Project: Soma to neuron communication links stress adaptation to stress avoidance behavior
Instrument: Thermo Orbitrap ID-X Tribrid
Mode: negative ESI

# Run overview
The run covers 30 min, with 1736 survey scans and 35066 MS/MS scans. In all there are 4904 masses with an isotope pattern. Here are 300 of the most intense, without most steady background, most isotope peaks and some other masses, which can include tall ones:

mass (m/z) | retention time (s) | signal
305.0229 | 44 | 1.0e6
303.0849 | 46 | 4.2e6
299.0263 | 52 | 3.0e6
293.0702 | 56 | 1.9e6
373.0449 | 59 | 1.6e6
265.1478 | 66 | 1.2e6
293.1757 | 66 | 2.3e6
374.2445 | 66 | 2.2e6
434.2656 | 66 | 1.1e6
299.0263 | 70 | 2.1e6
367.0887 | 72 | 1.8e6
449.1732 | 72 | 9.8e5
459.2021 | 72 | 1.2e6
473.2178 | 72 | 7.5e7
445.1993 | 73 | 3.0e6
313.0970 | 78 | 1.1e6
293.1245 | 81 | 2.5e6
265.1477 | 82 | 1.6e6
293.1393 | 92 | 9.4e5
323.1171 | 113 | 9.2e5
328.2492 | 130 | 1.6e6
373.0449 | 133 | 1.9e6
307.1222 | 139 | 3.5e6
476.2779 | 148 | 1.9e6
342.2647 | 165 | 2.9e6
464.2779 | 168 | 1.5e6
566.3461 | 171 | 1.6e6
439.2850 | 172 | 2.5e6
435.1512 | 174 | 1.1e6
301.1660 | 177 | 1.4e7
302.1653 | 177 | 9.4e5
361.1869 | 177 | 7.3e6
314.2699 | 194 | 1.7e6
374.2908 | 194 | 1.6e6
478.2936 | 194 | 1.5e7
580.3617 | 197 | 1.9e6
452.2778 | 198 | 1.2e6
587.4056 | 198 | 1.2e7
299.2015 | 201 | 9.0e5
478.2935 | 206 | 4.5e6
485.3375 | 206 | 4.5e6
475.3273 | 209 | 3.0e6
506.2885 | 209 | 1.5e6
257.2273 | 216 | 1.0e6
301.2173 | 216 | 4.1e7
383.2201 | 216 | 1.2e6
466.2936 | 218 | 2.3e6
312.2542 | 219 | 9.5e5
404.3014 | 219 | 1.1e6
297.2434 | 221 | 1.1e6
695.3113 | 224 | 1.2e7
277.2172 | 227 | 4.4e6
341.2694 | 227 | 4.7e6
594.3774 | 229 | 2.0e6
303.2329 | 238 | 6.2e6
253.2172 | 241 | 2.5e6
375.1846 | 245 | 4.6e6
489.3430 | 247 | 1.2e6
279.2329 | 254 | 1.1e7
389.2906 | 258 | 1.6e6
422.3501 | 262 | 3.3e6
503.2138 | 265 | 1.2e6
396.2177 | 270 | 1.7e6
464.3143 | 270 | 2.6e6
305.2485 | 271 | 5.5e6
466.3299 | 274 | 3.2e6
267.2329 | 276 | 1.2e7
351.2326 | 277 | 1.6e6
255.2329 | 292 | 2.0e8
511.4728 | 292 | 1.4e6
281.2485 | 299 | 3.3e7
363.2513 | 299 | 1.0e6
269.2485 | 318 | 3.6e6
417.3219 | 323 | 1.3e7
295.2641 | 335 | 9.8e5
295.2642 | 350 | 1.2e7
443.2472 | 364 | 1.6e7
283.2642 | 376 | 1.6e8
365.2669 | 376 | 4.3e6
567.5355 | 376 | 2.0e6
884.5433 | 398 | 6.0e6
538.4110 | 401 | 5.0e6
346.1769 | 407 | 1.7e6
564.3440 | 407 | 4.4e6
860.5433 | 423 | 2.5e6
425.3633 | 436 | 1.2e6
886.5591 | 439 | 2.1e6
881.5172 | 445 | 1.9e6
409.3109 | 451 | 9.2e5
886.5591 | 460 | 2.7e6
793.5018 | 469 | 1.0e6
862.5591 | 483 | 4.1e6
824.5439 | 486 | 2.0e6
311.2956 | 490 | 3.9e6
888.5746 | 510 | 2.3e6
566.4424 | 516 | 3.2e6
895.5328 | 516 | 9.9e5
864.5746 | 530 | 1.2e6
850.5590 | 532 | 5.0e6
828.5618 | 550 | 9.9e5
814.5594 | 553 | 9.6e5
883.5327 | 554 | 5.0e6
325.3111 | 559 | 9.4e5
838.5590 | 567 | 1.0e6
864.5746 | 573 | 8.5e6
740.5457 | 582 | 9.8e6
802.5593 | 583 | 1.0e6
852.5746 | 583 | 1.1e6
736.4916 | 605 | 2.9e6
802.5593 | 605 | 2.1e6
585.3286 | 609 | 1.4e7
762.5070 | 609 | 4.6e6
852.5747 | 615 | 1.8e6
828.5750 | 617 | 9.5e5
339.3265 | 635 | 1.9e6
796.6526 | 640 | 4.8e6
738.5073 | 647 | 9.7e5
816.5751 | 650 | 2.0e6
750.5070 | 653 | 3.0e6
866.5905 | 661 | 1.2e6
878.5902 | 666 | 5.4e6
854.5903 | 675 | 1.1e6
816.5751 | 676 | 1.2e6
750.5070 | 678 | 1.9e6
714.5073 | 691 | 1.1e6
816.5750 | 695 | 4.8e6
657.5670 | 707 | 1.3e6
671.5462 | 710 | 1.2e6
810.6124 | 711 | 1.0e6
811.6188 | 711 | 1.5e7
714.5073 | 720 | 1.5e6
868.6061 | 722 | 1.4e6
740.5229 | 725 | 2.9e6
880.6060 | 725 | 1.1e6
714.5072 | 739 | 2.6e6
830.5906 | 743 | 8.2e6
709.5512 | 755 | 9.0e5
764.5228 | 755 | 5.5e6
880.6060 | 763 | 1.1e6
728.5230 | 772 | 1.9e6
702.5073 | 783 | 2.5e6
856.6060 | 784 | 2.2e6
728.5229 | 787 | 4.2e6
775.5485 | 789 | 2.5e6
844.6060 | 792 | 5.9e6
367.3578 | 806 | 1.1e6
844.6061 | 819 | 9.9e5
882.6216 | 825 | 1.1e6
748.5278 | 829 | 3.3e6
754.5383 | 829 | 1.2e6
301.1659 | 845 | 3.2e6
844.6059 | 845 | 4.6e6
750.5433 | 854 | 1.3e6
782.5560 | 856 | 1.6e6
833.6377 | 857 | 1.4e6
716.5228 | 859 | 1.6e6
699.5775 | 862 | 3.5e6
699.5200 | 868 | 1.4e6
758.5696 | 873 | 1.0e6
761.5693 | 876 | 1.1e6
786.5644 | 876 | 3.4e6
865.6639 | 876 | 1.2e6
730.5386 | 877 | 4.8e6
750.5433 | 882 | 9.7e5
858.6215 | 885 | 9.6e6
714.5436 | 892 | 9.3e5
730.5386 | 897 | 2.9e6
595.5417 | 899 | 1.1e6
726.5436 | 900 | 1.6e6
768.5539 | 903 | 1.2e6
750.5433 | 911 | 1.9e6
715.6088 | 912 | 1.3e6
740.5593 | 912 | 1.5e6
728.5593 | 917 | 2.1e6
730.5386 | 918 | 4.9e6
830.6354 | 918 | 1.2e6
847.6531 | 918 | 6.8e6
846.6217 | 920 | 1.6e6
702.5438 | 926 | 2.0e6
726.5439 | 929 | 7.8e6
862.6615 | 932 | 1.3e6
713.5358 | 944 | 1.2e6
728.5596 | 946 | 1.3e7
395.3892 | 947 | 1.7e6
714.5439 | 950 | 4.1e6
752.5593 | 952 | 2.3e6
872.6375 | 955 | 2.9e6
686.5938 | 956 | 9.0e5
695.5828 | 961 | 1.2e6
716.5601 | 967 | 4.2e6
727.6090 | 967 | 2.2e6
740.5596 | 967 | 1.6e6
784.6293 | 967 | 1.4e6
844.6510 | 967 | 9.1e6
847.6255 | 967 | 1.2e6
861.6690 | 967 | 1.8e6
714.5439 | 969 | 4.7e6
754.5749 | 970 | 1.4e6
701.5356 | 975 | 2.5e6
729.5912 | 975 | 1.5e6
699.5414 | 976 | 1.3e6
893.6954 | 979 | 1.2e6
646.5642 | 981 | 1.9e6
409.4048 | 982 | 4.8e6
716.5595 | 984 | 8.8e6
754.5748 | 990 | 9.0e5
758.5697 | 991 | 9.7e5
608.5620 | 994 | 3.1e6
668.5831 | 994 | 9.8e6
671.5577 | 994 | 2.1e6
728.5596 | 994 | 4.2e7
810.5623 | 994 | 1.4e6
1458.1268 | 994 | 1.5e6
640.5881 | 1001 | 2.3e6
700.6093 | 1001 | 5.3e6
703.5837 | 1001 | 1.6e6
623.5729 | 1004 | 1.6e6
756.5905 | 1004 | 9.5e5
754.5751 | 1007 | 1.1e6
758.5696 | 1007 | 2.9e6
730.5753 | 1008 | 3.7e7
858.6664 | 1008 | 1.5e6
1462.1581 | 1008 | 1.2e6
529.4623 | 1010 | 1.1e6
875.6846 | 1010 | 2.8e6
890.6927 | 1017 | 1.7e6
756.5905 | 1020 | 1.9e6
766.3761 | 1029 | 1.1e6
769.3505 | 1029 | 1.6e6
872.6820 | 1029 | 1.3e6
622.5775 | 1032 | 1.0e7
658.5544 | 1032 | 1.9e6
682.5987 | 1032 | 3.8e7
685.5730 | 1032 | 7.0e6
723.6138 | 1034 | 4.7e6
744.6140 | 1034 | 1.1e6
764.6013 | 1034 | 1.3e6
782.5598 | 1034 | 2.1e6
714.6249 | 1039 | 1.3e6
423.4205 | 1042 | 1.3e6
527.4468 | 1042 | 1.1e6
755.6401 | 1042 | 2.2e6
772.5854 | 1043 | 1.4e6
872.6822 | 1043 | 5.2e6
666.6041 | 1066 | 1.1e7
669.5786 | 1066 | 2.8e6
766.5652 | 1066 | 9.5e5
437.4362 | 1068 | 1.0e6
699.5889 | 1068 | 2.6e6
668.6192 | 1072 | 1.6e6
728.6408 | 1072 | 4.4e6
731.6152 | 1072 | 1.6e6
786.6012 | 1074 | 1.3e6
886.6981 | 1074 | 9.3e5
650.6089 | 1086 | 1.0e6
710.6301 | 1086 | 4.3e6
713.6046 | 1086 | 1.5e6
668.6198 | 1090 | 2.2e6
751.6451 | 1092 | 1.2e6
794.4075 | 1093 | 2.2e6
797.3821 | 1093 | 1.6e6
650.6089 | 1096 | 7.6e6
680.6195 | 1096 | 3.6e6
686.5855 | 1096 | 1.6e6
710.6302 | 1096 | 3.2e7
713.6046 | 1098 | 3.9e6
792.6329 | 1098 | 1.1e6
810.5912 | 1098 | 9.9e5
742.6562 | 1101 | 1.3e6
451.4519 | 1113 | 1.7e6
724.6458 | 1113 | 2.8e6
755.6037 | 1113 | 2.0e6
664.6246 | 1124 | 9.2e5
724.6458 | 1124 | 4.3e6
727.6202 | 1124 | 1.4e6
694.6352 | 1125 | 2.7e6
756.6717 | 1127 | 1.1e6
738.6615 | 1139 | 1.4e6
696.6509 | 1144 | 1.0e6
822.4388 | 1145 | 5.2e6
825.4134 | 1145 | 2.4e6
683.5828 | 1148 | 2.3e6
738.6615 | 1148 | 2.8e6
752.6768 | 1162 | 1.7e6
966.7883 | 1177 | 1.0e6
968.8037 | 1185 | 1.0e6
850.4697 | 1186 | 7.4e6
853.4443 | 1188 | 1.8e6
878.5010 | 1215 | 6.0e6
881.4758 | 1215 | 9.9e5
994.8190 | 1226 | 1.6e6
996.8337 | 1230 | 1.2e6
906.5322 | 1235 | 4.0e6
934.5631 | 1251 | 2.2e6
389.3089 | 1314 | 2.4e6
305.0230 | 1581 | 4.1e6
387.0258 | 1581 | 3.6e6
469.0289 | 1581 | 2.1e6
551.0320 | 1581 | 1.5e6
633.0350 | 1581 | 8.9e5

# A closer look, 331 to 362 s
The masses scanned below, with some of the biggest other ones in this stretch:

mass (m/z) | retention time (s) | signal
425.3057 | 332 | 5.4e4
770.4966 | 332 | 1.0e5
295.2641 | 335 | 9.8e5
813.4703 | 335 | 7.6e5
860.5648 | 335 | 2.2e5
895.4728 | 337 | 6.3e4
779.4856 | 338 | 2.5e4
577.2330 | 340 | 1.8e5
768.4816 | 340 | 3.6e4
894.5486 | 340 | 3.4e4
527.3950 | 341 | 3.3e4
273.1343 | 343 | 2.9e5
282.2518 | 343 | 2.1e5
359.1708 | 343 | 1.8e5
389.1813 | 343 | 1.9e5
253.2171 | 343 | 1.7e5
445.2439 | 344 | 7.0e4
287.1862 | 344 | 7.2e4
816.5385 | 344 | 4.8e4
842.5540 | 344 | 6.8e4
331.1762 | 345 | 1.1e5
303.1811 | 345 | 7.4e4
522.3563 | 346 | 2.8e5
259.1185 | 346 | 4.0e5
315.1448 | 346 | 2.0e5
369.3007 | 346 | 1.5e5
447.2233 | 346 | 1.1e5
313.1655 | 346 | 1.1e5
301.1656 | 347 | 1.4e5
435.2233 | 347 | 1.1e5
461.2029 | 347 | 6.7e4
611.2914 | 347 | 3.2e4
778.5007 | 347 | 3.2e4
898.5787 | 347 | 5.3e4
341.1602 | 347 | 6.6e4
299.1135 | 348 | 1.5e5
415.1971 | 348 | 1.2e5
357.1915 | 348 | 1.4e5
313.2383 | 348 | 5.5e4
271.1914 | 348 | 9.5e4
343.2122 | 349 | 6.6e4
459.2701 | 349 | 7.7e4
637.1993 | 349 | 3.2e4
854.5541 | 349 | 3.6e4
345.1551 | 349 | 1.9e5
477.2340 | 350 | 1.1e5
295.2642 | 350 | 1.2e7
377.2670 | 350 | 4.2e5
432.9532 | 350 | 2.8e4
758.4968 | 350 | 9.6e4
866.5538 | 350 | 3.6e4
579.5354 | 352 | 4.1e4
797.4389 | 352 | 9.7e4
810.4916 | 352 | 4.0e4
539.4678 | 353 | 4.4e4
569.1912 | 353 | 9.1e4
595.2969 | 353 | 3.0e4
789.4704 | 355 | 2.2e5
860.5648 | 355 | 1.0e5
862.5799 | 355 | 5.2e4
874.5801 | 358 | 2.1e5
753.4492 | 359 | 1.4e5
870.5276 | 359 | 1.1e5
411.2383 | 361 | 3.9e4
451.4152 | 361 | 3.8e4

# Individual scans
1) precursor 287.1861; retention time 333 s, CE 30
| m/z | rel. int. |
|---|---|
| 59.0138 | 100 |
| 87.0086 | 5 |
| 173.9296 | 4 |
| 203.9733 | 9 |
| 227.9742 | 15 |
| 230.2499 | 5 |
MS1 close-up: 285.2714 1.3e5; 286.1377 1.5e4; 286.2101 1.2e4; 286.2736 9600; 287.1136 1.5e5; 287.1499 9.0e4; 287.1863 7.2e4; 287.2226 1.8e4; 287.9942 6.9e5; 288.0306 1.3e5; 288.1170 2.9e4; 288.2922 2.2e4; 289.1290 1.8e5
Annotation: Ion formula C15H27O5-; adduct and structure open. Another ion of the same compound would help confirm this. Confidence 0.92.
Annotated peaks:
  59.0138: C2H3O2-
  87.0086: C3H3O3-

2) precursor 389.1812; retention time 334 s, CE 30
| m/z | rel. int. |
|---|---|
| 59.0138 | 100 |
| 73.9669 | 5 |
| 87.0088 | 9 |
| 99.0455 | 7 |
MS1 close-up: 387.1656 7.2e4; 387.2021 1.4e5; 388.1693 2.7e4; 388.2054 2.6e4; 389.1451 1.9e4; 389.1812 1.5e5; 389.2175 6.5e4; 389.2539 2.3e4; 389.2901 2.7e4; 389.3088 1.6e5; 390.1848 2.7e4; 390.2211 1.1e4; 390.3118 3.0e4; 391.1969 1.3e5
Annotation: Ion formula C18H29O9-; adduct and structure open. Confidence 0.98.
Annotated peaks:
  59.0138: C2H3O2-
  87.0088: C3H3O3-
  99.0455: C5H7O2-

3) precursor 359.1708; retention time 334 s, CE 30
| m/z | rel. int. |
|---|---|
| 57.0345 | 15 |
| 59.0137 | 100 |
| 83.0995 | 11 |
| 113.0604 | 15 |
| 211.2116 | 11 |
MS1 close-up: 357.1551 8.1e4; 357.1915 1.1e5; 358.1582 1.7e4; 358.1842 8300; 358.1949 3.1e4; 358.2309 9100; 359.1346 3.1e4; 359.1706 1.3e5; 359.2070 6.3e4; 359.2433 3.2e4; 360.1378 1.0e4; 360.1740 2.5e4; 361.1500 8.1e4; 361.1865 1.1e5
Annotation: Ion formula C17H27O8-; adduct and structure open. Confidence 0.92.
Annotated peaks:
  57.0345: C3H5O-
  59.0137: C2H3O2-
  113.0604: C6H9O2-

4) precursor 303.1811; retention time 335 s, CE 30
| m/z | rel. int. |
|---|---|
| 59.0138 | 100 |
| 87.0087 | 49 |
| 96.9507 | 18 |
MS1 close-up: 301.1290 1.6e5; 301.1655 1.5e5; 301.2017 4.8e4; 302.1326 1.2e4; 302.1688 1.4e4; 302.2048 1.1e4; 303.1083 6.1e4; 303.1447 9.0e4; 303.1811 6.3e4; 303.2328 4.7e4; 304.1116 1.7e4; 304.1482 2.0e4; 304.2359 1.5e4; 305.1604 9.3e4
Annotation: Ion formula C15H27O6-; adduct and structure open. Confidence 0.95.
Annotated peaks:
  59.0138: C2H3O2-
  87.0087: C3H3O3-

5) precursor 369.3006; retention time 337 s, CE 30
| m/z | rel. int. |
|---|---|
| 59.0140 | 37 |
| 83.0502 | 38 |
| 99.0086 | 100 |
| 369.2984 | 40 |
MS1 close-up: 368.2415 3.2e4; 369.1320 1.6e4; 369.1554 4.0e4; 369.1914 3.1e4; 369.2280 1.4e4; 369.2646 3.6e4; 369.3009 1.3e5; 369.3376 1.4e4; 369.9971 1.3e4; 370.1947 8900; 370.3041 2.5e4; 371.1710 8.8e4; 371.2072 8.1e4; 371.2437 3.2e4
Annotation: Ion C22H41O4-, likely [M-H]- of C22H42O4; structure open. Confidence 0.98.
Candidates for C22H42O4 [M-H]-, with the chance of each:
  4-octadecoxy-4-oxobutanoic acid, CCCCCCCCCCCCCCCCCCOC(=O)CCC(=O)O 12%
  4-(16-methylheptadecoxy)-4-oxobutanoic acid, CC(C)CCCCCCCCCCCCCCCOC(=O)CCC(=O)O 4%
  Di(2-ethylhexyl) adipate, CCCCC(CC)COC(=O)CCCCC(=O)OCC(CC)CCCC 3%
  other 81%
Annotated peaks:
  59.0140: C2H3O2-
  83.0502: C5H7O-
  99.0086: C4H3O3-
  369.2984: C22H41O4- precursor

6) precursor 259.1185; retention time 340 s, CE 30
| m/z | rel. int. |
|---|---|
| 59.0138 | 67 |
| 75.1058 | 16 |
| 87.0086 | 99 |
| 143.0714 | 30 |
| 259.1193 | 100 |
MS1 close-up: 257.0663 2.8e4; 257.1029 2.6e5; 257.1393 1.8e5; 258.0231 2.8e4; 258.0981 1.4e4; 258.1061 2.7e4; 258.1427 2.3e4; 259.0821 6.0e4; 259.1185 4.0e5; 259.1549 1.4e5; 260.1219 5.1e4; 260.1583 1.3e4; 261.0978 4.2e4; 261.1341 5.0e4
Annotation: Ion formula C12H19O6-; adduct and structure open. Confidence 0.99.
Annotated peaks:
  59.0138: C2H3O2-
  87.0086: C3H3O3-
  143.0714: C7H11O3-
  259.1193: C12H19O6- precursor

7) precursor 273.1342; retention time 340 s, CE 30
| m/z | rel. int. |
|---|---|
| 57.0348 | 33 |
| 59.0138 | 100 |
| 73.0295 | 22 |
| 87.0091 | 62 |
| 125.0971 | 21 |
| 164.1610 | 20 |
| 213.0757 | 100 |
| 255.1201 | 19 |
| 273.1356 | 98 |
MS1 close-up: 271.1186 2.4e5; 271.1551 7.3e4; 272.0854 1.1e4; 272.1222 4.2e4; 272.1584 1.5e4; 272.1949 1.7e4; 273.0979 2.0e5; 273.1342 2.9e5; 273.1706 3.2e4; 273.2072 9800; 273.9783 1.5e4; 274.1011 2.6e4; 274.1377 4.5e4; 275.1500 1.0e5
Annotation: Ion formula C13H21O6-; adduct and structure open. Confidence 1.00.
Annotated peaks:
  57.0348: C3H5O-
  59.0138: C2H3O2-
  73.0295: C3H5O2-
  87.0091: C3H3O3-
  125.0971: C8H13O-
  273.1356: C13H21O6- precursor

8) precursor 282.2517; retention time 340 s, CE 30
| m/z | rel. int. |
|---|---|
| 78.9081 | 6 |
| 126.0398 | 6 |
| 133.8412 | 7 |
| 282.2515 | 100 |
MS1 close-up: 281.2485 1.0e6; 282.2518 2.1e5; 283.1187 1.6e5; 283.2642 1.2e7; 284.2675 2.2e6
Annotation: Best ion formula, uncertain: C18H33O2-. What was isolated is the M+1 isotope of that ion.

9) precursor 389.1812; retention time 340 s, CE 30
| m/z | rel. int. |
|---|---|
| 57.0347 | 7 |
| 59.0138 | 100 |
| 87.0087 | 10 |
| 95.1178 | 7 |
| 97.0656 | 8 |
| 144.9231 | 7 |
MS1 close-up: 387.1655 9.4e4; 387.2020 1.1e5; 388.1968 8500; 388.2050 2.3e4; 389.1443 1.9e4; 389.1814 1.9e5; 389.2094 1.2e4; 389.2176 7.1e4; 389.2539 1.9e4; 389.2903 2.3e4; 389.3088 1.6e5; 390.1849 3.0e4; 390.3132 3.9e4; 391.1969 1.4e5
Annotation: Ion formula C18H29O9-; adduct and structure open. Confidence 0.99.
Annotated peaks:
  57.0347: C3H5O-
  59.0138: C2H3O2-
  87.0087: C3H3O3-
  97.0656: C6H9O-

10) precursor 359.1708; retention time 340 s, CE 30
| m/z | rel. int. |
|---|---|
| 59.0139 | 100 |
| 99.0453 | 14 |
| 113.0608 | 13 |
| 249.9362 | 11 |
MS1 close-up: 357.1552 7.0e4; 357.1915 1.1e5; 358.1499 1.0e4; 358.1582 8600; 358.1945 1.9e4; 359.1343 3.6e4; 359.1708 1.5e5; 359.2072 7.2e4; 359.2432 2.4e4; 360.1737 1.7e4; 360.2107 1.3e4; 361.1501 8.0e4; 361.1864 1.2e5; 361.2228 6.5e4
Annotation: Best ion formula, uncertain: C17H27O8-. Confidence 0.86.
Annotated peaks:
  59.0139: C2H3O2-
  99.0453: C5H7O2-
  113.0608: C6H9O2-

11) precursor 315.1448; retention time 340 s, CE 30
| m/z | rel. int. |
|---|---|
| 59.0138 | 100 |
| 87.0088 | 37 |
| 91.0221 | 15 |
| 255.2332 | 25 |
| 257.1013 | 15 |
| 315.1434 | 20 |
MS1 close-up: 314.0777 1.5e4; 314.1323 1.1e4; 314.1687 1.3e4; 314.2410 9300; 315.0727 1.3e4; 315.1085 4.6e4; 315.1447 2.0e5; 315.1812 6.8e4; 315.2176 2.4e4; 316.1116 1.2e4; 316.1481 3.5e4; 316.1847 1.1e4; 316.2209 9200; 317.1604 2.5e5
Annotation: Ion formula C15H23O7-; adduct and structure open. A better scan would help confirm this. Confidence 0.93.
Annotated peaks:
  59.0138: C2H3O2-
  87.0088: C3H3O3-
  315.1434: C15H23O7- precursor

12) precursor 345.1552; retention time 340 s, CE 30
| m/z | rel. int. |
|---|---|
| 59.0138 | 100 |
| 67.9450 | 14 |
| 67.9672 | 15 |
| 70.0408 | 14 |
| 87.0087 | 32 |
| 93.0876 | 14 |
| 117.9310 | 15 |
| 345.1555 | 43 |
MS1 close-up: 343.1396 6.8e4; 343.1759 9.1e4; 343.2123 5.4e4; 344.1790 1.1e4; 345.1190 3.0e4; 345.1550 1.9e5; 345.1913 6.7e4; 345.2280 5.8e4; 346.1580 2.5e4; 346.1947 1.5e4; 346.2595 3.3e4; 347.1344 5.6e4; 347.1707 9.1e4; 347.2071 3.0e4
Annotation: Best ion formula, uncertain: C16H25O8-. Confidence 0.65.
Annotated peaks:
  59.0138: C2H3O2-
  87.0087: C3H3O3-
  345.1555: C16H25O8- precursor

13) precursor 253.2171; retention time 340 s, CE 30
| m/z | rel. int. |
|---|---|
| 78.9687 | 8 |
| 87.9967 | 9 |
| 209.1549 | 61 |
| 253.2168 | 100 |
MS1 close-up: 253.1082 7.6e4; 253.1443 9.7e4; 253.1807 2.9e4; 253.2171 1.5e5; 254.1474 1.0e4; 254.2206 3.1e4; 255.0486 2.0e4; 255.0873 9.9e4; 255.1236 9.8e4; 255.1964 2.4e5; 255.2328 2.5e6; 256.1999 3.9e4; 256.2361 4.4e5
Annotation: Ion C16H29O2-, likely [M-H]- of C16H30O2; structure open. Confidence 0.80. The spectrum may be mixed.
Annotated peaks:
  209.1549: C13H21O2- loss of C3H8
  253.2168: C16H29O2- precursor

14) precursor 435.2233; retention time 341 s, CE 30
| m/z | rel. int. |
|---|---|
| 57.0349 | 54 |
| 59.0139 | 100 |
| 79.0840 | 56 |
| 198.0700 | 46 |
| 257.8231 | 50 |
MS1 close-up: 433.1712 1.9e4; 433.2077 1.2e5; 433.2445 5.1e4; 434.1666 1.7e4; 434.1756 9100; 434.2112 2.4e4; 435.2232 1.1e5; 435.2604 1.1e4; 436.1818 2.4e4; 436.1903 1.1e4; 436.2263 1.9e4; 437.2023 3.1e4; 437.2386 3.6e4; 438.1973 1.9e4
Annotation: Best ion formula, uncertain: C20H35O10-. Confidence 0.64.
Annotated peaks:
  57.0349: C3H5O-
  59.0139: C2H3O2-

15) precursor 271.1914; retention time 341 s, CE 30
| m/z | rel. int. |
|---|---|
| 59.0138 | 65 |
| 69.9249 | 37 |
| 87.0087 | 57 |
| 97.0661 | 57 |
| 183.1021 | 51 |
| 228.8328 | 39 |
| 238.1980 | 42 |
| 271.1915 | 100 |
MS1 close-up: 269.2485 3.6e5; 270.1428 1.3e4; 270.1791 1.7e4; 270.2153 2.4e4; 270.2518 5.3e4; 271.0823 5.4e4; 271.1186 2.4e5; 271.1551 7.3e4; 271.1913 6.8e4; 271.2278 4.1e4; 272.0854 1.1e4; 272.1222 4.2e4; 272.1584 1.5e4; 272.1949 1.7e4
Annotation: Ion formula C15H27O4-; adduct and structure open. Confidence 0.99.
Annotated peaks:
  59.0138: C2H3O2-
  87.0087: C3H3O3-
  97.0661: C6H9O-
  183.1021: C10H15O3- loss of C5H12O
  271.1915: C15H27O4- precursor

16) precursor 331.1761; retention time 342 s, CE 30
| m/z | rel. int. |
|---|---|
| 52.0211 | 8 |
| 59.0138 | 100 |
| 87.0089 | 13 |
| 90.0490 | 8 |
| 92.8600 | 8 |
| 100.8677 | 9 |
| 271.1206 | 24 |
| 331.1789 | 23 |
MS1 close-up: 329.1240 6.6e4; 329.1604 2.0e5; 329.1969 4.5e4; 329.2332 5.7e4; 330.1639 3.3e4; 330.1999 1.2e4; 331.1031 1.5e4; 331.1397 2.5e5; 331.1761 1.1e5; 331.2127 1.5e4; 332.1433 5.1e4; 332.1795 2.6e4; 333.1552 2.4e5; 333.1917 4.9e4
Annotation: Best ion formula, uncertain: C16H27O7-. A better scan would help confirm this. Confidence 0.87. The spectrum may be mixed.
Annotated peaks:
  59.0138: C2H3O2-
  87.0089: C3H3O3-
  331.1789: C16H27O7- precursor

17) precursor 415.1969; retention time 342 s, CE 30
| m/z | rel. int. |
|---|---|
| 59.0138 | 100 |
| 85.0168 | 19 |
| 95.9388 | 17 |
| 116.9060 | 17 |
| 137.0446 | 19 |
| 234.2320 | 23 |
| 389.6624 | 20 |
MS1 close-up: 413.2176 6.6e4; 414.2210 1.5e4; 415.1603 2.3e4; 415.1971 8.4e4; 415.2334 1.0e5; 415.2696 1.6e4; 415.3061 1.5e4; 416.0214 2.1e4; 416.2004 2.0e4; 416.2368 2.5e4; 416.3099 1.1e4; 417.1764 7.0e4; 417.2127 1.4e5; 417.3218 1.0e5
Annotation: Ion formula C20H31O9-; adduct and structure open. A better scan would help confirm this. Confidence 0.94. The spectrum may be mixed.
Annotated peaks:
  59.0138: C2H3O2-
  137.0446: C4H9O5-

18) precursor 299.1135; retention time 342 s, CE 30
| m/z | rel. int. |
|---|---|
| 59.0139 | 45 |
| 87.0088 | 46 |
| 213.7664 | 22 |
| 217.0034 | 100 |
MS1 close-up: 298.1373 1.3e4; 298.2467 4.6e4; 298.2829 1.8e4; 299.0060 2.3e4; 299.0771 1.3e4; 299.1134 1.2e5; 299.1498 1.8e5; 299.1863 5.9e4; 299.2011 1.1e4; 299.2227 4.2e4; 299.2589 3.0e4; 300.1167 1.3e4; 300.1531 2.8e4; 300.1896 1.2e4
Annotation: Best ion formula, uncertain: C14H19O7-. A better scan would help confirm this. The spectrum may be mixed.

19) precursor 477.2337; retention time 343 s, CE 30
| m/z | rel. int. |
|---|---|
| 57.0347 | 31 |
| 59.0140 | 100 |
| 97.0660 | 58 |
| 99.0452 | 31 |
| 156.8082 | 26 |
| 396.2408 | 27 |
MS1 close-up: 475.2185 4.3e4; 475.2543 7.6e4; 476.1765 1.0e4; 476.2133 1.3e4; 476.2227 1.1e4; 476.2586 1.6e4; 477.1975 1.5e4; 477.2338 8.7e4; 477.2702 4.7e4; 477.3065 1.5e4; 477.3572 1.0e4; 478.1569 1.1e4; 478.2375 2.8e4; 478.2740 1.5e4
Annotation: Best ion formula, uncertain: C22H37O11-. Confidence 0.57. The spectrum may be mixed.
Annotated peaks:
  57.0347: C3H5O-
  59.0140: C2H3O2-
  97.0660: C6H9O-
  99.0452: C5H7O2-

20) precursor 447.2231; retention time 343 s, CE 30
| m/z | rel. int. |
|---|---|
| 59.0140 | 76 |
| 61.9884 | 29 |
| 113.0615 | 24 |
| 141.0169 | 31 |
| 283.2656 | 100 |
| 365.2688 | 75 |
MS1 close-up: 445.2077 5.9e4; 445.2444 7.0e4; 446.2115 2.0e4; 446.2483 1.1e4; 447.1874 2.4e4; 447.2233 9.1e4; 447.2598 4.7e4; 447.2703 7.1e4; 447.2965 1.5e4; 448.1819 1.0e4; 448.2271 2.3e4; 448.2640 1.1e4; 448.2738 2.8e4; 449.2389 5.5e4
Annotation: Best ion formula, uncertain: C21H35O10-. A better scan would help confirm this. The spectrum may be mixed.

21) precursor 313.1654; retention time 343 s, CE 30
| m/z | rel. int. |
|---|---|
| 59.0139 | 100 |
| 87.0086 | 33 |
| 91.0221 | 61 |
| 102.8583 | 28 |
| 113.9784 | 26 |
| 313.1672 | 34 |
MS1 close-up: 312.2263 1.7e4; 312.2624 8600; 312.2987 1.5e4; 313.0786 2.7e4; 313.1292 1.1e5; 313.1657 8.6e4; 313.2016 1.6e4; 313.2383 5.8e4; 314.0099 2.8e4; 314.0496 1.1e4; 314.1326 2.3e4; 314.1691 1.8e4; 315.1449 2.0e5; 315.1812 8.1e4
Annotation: Best ion formula, uncertain: C16H25O6-. Confidence 0.72. The spectrum may be mixed.
Annotated peaks:
  59.0139: C2H3O2-
  87.0086: C3H3O3-
  313.1672: C16H25O6- precursor

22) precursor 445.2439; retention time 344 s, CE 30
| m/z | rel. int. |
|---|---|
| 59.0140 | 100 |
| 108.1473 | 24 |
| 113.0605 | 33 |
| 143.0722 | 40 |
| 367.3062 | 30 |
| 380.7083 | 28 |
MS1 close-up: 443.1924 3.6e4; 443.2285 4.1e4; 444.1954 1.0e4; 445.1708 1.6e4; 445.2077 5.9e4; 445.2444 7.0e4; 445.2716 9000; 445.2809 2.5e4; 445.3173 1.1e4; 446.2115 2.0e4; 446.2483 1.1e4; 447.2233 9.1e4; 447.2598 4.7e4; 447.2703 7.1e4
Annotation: Best ion formula, uncertain: C22H37O9-. A better scan would help confirm this. Confidence 0.82. The spectrum may be mixed.
Annotated peaks:
  59.0140: C2H3O2-
  113.0605: C6H9O2-
  143.0722: C7H11O3-

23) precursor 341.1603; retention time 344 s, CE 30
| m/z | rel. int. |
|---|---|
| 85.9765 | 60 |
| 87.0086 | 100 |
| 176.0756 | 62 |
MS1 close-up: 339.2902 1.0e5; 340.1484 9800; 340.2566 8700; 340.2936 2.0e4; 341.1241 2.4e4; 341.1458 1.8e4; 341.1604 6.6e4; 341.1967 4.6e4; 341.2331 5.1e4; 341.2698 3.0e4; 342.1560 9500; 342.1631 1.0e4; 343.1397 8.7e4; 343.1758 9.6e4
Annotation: Best ion formula, uncertain: C17H25O7-. The spectrum may be mixed.

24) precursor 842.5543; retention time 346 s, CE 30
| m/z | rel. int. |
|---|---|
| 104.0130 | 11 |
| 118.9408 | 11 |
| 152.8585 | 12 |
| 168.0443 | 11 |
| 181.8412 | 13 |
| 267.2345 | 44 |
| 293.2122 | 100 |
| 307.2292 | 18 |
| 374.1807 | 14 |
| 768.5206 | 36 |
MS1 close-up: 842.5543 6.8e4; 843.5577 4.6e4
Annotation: Ion formula C45H81NO11P-; adduct and structure open. Confidence 0.91. Likely class: Glycerophospholipids.
Annotated peaks:
  293.2122: C18H29O3-
  768.5206: C42H75NO9P- loss of C3H6O2

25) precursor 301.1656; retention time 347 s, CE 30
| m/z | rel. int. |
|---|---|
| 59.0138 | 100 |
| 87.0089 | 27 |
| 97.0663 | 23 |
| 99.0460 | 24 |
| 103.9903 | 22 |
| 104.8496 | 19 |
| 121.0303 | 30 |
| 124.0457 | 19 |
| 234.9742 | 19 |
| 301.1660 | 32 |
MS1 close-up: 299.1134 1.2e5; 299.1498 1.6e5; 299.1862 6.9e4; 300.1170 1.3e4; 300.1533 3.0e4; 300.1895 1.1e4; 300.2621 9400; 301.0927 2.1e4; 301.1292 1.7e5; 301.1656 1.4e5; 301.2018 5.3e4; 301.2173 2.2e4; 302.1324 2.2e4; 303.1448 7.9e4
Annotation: Ion formula C15H25O6-; adduct and structure open. Confidence 0.99.
Annotated peaks:
  59.0138: C2H3O2-
  87.0089: C3H3O3-
  97.0663: C6H9O-
  99.0460: C5H7O2-
  121.0303: C7H5O2-
  301.1660: C15H25O6- precursor

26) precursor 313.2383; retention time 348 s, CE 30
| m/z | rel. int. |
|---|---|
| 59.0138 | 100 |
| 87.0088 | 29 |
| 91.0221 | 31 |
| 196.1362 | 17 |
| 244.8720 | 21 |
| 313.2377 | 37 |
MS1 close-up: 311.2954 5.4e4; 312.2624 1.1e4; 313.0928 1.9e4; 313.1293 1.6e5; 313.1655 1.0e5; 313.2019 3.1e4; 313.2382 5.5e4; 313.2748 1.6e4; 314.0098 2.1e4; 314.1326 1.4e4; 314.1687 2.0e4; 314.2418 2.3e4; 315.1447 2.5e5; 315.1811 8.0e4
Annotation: Ion formula C18H33O4-; adduct and structure open. Confidence 0.93.
Annotated peaks:
  59.0138: C2H3O2-
  87.0088: C3H3O3-
  313.2377: C18H33O4- precursor

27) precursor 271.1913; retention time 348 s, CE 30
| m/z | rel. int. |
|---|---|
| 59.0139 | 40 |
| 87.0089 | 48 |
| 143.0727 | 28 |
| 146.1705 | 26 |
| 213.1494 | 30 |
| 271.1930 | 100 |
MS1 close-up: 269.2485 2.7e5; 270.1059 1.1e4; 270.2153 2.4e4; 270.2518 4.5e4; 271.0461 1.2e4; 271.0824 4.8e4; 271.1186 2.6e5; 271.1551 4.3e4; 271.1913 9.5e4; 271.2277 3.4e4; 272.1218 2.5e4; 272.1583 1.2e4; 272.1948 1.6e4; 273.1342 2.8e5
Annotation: Ion formula C15H27O4-; adduct and structure open. Confidence 0.98.
Annotated peaks:
  59.0139: C2H3O2-
  87.0089: C3H3O3-
  213.1494: C12H21O3- loss of C3H6O
  271.1930: C15H27O4- precursor

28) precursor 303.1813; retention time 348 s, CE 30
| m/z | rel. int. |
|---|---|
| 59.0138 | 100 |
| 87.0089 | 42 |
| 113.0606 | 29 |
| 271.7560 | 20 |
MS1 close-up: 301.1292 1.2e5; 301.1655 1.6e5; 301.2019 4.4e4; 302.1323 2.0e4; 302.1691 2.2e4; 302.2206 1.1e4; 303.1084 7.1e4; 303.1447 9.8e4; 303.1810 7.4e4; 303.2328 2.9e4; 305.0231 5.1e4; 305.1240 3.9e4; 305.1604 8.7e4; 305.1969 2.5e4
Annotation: Ion formula C15H27O6-; adduct and structure open. Confidence 0.98.
Annotated peaks:
  59.0138: C2H3O2-
  87.0089: C3H3O3-
  113.0606: C6H9O2-

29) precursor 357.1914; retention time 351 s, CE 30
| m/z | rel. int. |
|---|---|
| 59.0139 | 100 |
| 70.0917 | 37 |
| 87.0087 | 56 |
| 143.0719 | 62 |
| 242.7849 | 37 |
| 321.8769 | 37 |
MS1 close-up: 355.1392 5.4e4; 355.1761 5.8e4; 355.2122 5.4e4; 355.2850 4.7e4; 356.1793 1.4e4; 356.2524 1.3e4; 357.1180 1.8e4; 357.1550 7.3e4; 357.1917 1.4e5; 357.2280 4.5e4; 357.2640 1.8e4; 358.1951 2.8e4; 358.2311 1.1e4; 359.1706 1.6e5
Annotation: Ion formula C18H29O7-; adduct and structure open. Confidence 0.99.
Annotated peaks:
  59.0139: C2H3O2-
  87.0087: C3H3O3-
  143.0719: C7H11O3-

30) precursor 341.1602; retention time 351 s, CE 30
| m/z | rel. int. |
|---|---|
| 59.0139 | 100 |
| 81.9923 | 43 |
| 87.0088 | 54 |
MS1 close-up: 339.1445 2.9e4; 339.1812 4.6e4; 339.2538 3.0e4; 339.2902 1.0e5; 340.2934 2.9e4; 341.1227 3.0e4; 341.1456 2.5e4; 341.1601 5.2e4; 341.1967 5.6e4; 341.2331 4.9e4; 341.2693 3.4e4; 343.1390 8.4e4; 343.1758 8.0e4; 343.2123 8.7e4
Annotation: Ion formula C17H25O7-; adduct and structure open. Confidence 0.94.
Annotated peaks:
  59.0139: C2H3O2-
  87.0088: C3H3O3-

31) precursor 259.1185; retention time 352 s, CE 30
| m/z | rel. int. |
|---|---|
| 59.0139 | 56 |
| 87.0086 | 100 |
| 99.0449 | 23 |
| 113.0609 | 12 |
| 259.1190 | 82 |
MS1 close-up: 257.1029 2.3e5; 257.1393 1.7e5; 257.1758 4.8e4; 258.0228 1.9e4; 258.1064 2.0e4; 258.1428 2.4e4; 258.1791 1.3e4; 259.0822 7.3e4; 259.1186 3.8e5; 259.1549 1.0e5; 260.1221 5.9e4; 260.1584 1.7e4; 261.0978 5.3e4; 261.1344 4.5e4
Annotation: Ion formula C12H19O6-; adduct and structure open. Confidence 0.99.
Annotated peaks:
  59.0139: C2H3O2-
  87.0086: C3H3O3-
  99.0449: C5H7O2-
  113.0609: C6H9O2-
  259.1190: C12H19O6- precursor

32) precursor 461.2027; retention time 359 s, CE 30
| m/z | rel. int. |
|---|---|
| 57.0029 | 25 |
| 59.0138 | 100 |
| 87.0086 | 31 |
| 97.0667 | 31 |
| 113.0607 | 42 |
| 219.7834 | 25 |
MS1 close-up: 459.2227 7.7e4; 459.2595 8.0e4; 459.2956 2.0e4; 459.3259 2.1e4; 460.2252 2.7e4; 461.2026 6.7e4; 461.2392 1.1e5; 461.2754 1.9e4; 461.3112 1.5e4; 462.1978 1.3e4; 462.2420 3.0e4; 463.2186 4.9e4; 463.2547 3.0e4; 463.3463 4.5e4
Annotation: Ion formula C21H33O11-; adduct and structure open. Confidence 0.98.
Annotated peaks:
  59.0138: C2H3O2-
  87.0086: C3H3O3-
  97.0667: C6H9O-
  113.0607: C6H9O2-

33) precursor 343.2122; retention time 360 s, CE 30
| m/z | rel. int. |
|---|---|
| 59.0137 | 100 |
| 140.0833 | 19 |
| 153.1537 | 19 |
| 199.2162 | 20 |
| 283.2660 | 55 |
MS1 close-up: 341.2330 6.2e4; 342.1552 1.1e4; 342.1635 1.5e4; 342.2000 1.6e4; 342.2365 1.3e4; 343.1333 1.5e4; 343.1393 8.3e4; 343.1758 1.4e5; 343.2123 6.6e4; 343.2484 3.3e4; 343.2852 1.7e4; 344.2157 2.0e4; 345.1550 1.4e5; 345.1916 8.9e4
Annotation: Ion formula C18H31O6-; adduct and structure open. Confidence 0.90.
Annotated peaks:
  59.0137: C2H3O2-

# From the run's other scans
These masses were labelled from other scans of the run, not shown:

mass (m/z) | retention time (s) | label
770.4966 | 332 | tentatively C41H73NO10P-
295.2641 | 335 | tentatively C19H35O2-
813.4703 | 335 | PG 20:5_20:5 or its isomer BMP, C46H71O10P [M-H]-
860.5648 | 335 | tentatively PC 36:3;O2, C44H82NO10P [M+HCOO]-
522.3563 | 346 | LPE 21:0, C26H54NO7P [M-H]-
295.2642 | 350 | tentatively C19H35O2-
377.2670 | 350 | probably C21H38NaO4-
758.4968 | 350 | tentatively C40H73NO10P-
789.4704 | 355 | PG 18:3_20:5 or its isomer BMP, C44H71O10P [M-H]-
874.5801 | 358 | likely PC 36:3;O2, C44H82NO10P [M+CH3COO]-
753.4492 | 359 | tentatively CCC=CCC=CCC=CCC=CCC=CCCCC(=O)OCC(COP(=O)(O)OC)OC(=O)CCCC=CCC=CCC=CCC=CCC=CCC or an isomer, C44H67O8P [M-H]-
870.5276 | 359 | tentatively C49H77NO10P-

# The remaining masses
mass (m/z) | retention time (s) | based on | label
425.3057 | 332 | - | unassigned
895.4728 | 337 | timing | probably [M-H+CH3COONa]- of the molecule that gives 813.4703 (PG 20:5_20:5 or its isomer BMP)
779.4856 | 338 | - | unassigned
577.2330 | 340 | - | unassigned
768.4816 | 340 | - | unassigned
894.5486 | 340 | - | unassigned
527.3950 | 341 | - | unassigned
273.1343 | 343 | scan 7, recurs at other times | C13H21O6- (perhaps background, or a peak's tail)
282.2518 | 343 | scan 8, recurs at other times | perhaps an isotope peak of C18H33O2- (perhaps background, or a peak's tail)
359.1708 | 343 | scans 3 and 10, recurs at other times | C17H27O8- (perhaps background, or a peak's tail)
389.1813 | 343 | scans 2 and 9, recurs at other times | C18H29O9- (perhaps background, or a peak's tail)
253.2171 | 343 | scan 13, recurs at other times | probably C16H30O2 [M-H]- (the spectrum may be mixed) (perhaps background, or a peak's tail)
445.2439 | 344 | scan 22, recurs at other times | tentatively C22H37O9- (the spectrum may be mixed) (perhaps background, or a peak's tail)
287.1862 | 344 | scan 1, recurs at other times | probably C15H27O5- (perhaps background, or a peak's tail)
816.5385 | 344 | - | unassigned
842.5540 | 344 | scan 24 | C45H81NO11P-
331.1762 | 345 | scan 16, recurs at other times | tentatively C16H27O7- (the spectrum may be mixed) (perhaps background, or a peak's tail)
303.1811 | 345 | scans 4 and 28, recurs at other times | C15H27O6- (perhaps background, or a peak's tail)
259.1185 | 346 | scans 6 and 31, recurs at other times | C12H19O6- (perhaps background, or a peak's tail)
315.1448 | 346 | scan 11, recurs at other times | probably C15H23O7- (perhaps background, or a peak's tail)
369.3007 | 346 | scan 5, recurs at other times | probably C22H42O4 [M-H]- (perhaps background, or a peak's tail)
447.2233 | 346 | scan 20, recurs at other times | tentatively C21H35O10- (the spectrum may be mixed) (perhaps background, or a peak's tail)
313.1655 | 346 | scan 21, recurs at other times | tentatively C16H25O6- (the spectrum may be mixed) (perhaps background, or a peak's tail)
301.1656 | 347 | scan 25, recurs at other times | C15H25O6- (perhaps background, or a peak's tail)
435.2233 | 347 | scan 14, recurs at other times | tentatively C20H35O10- (perhaps background, or a peak's tail)
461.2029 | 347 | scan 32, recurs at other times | C21H33O11- (perhaps background, or a peak's tail)
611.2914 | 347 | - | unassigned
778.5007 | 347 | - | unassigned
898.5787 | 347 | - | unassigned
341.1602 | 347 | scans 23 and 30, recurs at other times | tentatively C17H25O7- (the spectrum may be mixed) (perhaps background, or a peak's tail)
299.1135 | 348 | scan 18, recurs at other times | tentatively C14H19O7- (the spectrum may be mixed) (perhaps background, or a peak's tail)
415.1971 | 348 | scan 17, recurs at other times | probably C20H31O9- (the spectrum may be mixed) (perhaps background, or a peak's tail)
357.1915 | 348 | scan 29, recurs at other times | C18H29O7- (perhaps background, or a peak's tail)
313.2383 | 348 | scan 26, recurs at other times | C18H33O4- (perhaps background, or a peak's tail)
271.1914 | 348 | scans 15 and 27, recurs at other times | C15H27O4- (perhaps background, or a peak's tail)
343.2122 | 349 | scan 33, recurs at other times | C18H31O6- (perhaps background, or a peak's tail)
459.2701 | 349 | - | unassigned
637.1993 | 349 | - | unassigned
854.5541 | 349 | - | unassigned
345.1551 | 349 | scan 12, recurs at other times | tentatively C16H25O8- (perhaps background, or a peak's tail)
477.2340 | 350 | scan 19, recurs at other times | tentatively C22H37O11- (the spectrum may be mixed) (perhaps background, or a peak's tail)
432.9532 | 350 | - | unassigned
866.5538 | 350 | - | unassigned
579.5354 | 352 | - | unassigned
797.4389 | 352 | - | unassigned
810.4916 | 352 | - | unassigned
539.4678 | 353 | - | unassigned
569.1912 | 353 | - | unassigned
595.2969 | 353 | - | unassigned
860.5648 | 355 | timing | probably [M+HCOO]- of the molecule that gives 874.5801 (likely PC 36:3;O2)
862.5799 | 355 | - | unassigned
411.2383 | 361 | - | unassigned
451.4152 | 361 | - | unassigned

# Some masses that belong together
- At 335 s, 2 masses probably come from one molecule, PG 20:5_20:5 or its isomer BMP (C46H71O10P): 813.4703 [M-H]- and 895.4728 [M-H+CH3COONa]-.
- At 358 s, 2 masses probably come from one molecule, likely PC 36:3;O2 (C44H82NO10P): 874.5801 [M+CH3COO]- and 860.5648 [M+HCOO]-.